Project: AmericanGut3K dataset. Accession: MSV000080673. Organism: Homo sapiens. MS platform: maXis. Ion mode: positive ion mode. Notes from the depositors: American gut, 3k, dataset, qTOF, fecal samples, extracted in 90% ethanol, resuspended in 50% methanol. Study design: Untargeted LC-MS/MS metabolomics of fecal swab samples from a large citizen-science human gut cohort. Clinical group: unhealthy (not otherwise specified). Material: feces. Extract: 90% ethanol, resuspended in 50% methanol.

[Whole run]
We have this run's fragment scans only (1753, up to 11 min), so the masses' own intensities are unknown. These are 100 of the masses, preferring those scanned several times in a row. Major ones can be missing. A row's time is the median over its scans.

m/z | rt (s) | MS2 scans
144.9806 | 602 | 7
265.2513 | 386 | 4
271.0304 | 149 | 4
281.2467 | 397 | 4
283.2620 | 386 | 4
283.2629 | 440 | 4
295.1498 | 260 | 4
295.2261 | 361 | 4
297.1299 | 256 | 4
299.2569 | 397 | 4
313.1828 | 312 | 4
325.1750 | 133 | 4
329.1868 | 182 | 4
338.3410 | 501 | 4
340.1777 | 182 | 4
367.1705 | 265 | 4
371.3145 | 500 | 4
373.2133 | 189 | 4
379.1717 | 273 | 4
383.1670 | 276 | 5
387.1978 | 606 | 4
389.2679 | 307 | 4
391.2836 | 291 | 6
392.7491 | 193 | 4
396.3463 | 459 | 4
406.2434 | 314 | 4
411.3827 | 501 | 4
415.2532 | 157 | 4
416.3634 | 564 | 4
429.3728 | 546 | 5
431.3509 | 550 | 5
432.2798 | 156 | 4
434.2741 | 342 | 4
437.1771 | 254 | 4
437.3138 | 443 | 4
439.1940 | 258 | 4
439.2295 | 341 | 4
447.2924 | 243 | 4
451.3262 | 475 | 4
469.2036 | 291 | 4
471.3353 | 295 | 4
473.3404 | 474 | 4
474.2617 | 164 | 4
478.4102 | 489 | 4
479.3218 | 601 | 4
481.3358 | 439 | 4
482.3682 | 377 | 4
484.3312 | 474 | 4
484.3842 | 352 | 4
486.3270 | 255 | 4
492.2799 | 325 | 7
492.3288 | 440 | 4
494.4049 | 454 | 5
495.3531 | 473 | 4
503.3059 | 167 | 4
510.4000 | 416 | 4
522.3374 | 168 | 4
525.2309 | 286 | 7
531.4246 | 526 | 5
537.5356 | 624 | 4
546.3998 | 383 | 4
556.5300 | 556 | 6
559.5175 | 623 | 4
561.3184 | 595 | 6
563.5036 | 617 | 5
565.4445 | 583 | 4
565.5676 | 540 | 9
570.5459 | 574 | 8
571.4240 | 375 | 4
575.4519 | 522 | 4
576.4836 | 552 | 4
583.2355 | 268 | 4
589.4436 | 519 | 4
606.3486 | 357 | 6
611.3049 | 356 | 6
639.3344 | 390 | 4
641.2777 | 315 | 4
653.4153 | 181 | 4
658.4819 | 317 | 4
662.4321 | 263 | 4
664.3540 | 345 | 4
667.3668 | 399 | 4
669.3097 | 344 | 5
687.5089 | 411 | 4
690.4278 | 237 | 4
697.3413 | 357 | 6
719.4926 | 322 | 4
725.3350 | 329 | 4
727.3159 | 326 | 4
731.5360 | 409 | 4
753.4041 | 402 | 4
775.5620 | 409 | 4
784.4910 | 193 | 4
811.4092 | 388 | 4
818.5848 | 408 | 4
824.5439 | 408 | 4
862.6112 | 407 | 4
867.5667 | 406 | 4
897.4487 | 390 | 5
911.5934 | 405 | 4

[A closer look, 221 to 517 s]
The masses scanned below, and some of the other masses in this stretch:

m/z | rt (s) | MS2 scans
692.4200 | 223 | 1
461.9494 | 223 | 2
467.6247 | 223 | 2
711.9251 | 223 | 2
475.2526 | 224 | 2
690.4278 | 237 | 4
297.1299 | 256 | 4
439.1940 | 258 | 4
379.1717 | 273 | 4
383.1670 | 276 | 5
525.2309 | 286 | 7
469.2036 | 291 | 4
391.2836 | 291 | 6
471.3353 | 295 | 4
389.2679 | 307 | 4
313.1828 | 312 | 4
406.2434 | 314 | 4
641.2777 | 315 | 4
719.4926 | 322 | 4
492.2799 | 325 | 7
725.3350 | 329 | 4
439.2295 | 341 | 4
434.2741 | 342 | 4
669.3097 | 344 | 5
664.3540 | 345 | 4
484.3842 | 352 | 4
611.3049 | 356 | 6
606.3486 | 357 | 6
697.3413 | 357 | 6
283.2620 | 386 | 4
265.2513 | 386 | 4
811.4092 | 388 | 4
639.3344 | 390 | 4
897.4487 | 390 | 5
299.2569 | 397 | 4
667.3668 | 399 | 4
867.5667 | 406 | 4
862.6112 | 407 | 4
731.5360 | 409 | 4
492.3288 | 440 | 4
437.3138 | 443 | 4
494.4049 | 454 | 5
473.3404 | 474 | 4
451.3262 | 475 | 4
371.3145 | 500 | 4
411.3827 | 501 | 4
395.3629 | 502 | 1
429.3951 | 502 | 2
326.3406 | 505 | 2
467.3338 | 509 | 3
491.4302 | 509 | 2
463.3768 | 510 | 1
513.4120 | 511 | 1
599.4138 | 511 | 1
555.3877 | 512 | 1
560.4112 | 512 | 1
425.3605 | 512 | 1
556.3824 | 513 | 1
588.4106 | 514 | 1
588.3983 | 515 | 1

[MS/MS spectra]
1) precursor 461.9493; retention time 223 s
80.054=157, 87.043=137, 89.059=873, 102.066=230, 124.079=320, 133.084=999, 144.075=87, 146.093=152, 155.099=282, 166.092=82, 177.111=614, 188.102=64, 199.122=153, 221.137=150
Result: Fragments with one fitting formula: 144.075 C5H10N3O2+, 89.059 C4H9O2+, 87.043 C4H7O2+.

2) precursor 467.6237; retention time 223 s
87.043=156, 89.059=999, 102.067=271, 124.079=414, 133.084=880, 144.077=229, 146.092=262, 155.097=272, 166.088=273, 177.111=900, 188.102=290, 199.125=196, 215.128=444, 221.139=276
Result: Fragments with one fitting formula: 89.059 C4H9O2+, 87.043 C4H7O2+.

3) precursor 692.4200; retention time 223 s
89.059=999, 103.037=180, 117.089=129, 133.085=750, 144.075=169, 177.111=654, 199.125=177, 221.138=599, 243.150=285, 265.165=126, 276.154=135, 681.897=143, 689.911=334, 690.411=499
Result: Ion formula probably C34H62NO13+. A better scan would help confirm this.
Assigned peaks: m/z 89.059 C4H9O2+ | m/z 117.089 C6H13O2+ | m/z 221.138 C13H19NO2+• | m/z 265.165 C15H23NO3+•

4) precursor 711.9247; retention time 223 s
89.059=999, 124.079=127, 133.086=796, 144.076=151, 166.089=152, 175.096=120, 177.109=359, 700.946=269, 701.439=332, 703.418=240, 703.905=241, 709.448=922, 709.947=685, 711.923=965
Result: Fragments with one fitting formula: 89.059 C4H9O2+.

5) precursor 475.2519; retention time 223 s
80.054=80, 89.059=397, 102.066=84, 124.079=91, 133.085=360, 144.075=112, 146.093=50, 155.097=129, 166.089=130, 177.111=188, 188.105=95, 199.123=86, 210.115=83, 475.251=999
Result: Ion C21H40NaO10+, likely [M+Na]+ of C21H40O10; structure open. This ion alone may not settle the call.
Assigned peaks: m/z 89.059 C4H9O2+ | m/z 475.251 C21H40NaO10+ precursor

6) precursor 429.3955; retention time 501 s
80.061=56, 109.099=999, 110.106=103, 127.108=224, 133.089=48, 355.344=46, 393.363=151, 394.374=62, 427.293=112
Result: Ion formula probably C26H53O4+. A better scan would help confirm this. Much of the strong signal is not assigned to this ion.

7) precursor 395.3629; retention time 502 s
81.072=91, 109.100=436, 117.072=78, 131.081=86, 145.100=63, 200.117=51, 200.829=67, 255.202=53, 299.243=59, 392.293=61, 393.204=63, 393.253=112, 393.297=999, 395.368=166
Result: Fragments with one fitting formula: 145.100 C11H13+, 109.100 C8H13+.

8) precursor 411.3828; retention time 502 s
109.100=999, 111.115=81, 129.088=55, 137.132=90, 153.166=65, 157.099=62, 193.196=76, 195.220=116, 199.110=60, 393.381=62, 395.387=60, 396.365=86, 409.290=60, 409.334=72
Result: Ion formula probably C26H51O3+.
Assigned peaks: m/z 109.100 C8H13+ | m/z 111.115 C8H15+ | m/z 137.132 C10H17+

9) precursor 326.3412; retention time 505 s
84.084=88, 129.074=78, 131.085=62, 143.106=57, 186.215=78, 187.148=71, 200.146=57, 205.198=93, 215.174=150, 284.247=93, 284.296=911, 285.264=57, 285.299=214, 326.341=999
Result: The ion is C21H44NO+. A better scan would help confirm this.

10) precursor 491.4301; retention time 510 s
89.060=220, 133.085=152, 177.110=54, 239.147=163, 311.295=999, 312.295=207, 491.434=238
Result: The ion is C28H59O6+. A better scan would help confirm this. Much of the strong signal is not assigned to this ion.

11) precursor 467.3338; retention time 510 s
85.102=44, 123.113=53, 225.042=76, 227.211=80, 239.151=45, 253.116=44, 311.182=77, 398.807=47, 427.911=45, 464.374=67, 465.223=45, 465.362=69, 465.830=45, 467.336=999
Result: Ion formula probably C27H47O6+. A better scan would help confirm this.

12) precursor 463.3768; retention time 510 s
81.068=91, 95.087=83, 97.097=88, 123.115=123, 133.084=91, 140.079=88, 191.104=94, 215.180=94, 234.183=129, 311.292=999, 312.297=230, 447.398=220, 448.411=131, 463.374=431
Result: The ion is C29H51O4+. A better scan would help confirm this.
Assigned peaks: m/z 81.068 C6H9+ | m/z 123.115 C9H15+ | m/z 191.104 C12H15O2+ | m/z 311.292 C20H39O2+ | m/z 463.374 C29H51O4+ precursor

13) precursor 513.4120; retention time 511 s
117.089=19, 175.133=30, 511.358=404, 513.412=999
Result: The ion is C28H58NaO6+. This ion alone may not settle the call.

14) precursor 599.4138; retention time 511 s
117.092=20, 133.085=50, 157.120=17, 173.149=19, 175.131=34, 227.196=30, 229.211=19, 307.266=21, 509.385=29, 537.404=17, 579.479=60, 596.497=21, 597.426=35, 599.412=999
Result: Ion formula probably C33H59O9+.

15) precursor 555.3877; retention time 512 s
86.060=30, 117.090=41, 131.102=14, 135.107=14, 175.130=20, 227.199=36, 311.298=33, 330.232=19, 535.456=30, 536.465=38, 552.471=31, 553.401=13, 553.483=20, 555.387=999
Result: Fragments with one fitting formula: 86.060 C4H8NO+.

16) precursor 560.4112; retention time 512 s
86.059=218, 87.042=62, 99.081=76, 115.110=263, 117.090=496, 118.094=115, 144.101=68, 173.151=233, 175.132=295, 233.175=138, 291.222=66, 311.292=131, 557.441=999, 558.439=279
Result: Ion formula probably C37H54NO3+. A better scan would help confirm this. Much of the strong signal is not assigned to this ion.

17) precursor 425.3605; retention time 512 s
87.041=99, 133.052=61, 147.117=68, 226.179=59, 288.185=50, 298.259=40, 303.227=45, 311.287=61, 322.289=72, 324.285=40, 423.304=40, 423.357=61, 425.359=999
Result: Ion formula probably C26H49O4+. A better scan would help confirm this.

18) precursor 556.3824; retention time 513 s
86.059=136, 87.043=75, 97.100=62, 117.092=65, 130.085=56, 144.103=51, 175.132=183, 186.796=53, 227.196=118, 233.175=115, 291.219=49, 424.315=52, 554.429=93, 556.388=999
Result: Fragments with one fitting formula: 130.085 C6H12NO2+, 97.100 C7H13+, 87.043 C4H7O2+, 86.059 C4H8NO+.

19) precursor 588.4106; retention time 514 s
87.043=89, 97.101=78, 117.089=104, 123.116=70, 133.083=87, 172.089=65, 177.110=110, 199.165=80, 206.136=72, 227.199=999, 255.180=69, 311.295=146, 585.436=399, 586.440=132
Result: Ion formula probably C31H58NO9+. A better scan would help confirm this.
Assigned peaks: m/z 87.043 C4H7O2+ | m/z 97.101 C7H13+ | m/z 117.089 C6H13O2+ | m/z 123.116 C9H15+ | m/z 206.136 C9H20NO4+ | m/z 227.199 C14H27O2+

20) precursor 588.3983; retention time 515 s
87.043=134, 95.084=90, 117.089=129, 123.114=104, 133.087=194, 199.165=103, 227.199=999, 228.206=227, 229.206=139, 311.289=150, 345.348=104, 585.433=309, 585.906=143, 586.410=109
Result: Fragments with one fitting formula: 87.043 C4H7O2+.

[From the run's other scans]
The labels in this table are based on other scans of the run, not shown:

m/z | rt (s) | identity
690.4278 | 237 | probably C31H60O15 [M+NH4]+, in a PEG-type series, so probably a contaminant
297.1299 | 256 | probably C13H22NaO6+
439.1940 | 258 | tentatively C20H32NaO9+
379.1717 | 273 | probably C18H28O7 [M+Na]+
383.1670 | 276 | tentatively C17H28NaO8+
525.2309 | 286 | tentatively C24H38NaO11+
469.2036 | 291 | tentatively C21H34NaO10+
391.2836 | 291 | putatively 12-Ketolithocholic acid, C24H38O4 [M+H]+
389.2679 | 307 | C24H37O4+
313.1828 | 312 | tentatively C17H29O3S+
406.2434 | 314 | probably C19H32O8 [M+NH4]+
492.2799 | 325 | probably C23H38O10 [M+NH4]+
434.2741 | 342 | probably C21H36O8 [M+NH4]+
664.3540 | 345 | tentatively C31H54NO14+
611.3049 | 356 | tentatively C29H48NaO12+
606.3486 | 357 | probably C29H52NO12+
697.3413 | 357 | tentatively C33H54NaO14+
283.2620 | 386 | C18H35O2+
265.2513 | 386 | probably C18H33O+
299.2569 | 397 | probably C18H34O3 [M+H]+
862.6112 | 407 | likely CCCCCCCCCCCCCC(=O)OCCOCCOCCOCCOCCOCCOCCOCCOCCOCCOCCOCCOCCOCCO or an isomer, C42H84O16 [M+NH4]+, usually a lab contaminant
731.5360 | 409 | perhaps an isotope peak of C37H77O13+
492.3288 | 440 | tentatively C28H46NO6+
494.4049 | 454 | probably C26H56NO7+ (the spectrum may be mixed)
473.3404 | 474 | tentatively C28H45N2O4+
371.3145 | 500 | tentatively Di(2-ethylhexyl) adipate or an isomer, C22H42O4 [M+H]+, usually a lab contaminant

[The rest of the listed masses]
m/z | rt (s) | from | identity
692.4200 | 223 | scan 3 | tentatively C34H62NO13+, in a PEG-type series, so probably a contaminant
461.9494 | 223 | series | likely a PEG-type polymer or detergent, one of a series 44.026 Da apart in neutral mass
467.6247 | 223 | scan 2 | unknown
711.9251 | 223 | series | likely a PEG-type polymer or detergent, one of a series 44.026 Da apart in neutral mass
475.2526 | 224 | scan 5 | probably C21H40O10 [M+Na]+
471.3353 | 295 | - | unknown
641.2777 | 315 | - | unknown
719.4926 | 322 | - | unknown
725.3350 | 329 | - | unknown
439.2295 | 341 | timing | probably [M+Na]+ of the molecule that gives 434.2741 (C21H36O8)
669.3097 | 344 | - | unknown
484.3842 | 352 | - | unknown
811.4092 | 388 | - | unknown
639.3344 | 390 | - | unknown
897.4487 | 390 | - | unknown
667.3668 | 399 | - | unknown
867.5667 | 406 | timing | probably [M+Na]+ of the molecule that gives 862.6112 (C42H84O16), usually a lab contaminant
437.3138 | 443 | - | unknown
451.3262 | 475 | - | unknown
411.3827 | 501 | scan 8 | tentatively C26H51O3+
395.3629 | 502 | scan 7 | unknown
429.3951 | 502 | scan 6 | tentatively C26H53O4+ (the spectrum may be mixed)
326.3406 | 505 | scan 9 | probably C21H44NO+
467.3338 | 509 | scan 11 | tentatively C27H47O6+
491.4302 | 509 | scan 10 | probably C28H59O6+ (the spectrum may be mixed)
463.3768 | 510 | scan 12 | probably C29H51O4+
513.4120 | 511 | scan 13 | probably C28H58NaO6+
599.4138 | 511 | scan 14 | tentatively C33H59O9+
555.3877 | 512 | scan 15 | unknown
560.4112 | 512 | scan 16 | tentatively C37H54NO3+ (the spectrum may be mixed)
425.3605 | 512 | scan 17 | tentatively C26H49O4+
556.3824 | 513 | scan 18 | unknown
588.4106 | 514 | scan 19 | tentatively C31H58NO9+
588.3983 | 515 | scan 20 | unknown

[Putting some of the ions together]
- At 342 s, 2 masses probably come from one molecule, C21H36O8: 434.2741 [M+NH4]+ and 439.2295 [M+Na]+.
- At 407 s, 2 masses probably come from one molecule, likely CCCCCCCCCCCCCC(=O)OCCOCCOCCOCCOCCOCCOCCOCCOCCOCCOCCOCCOCCOCCO or an isomer (C42H84O16), usually a lab contaminant: 862.6112 [M+NH4]+ and 867.5667 [M+Na]+.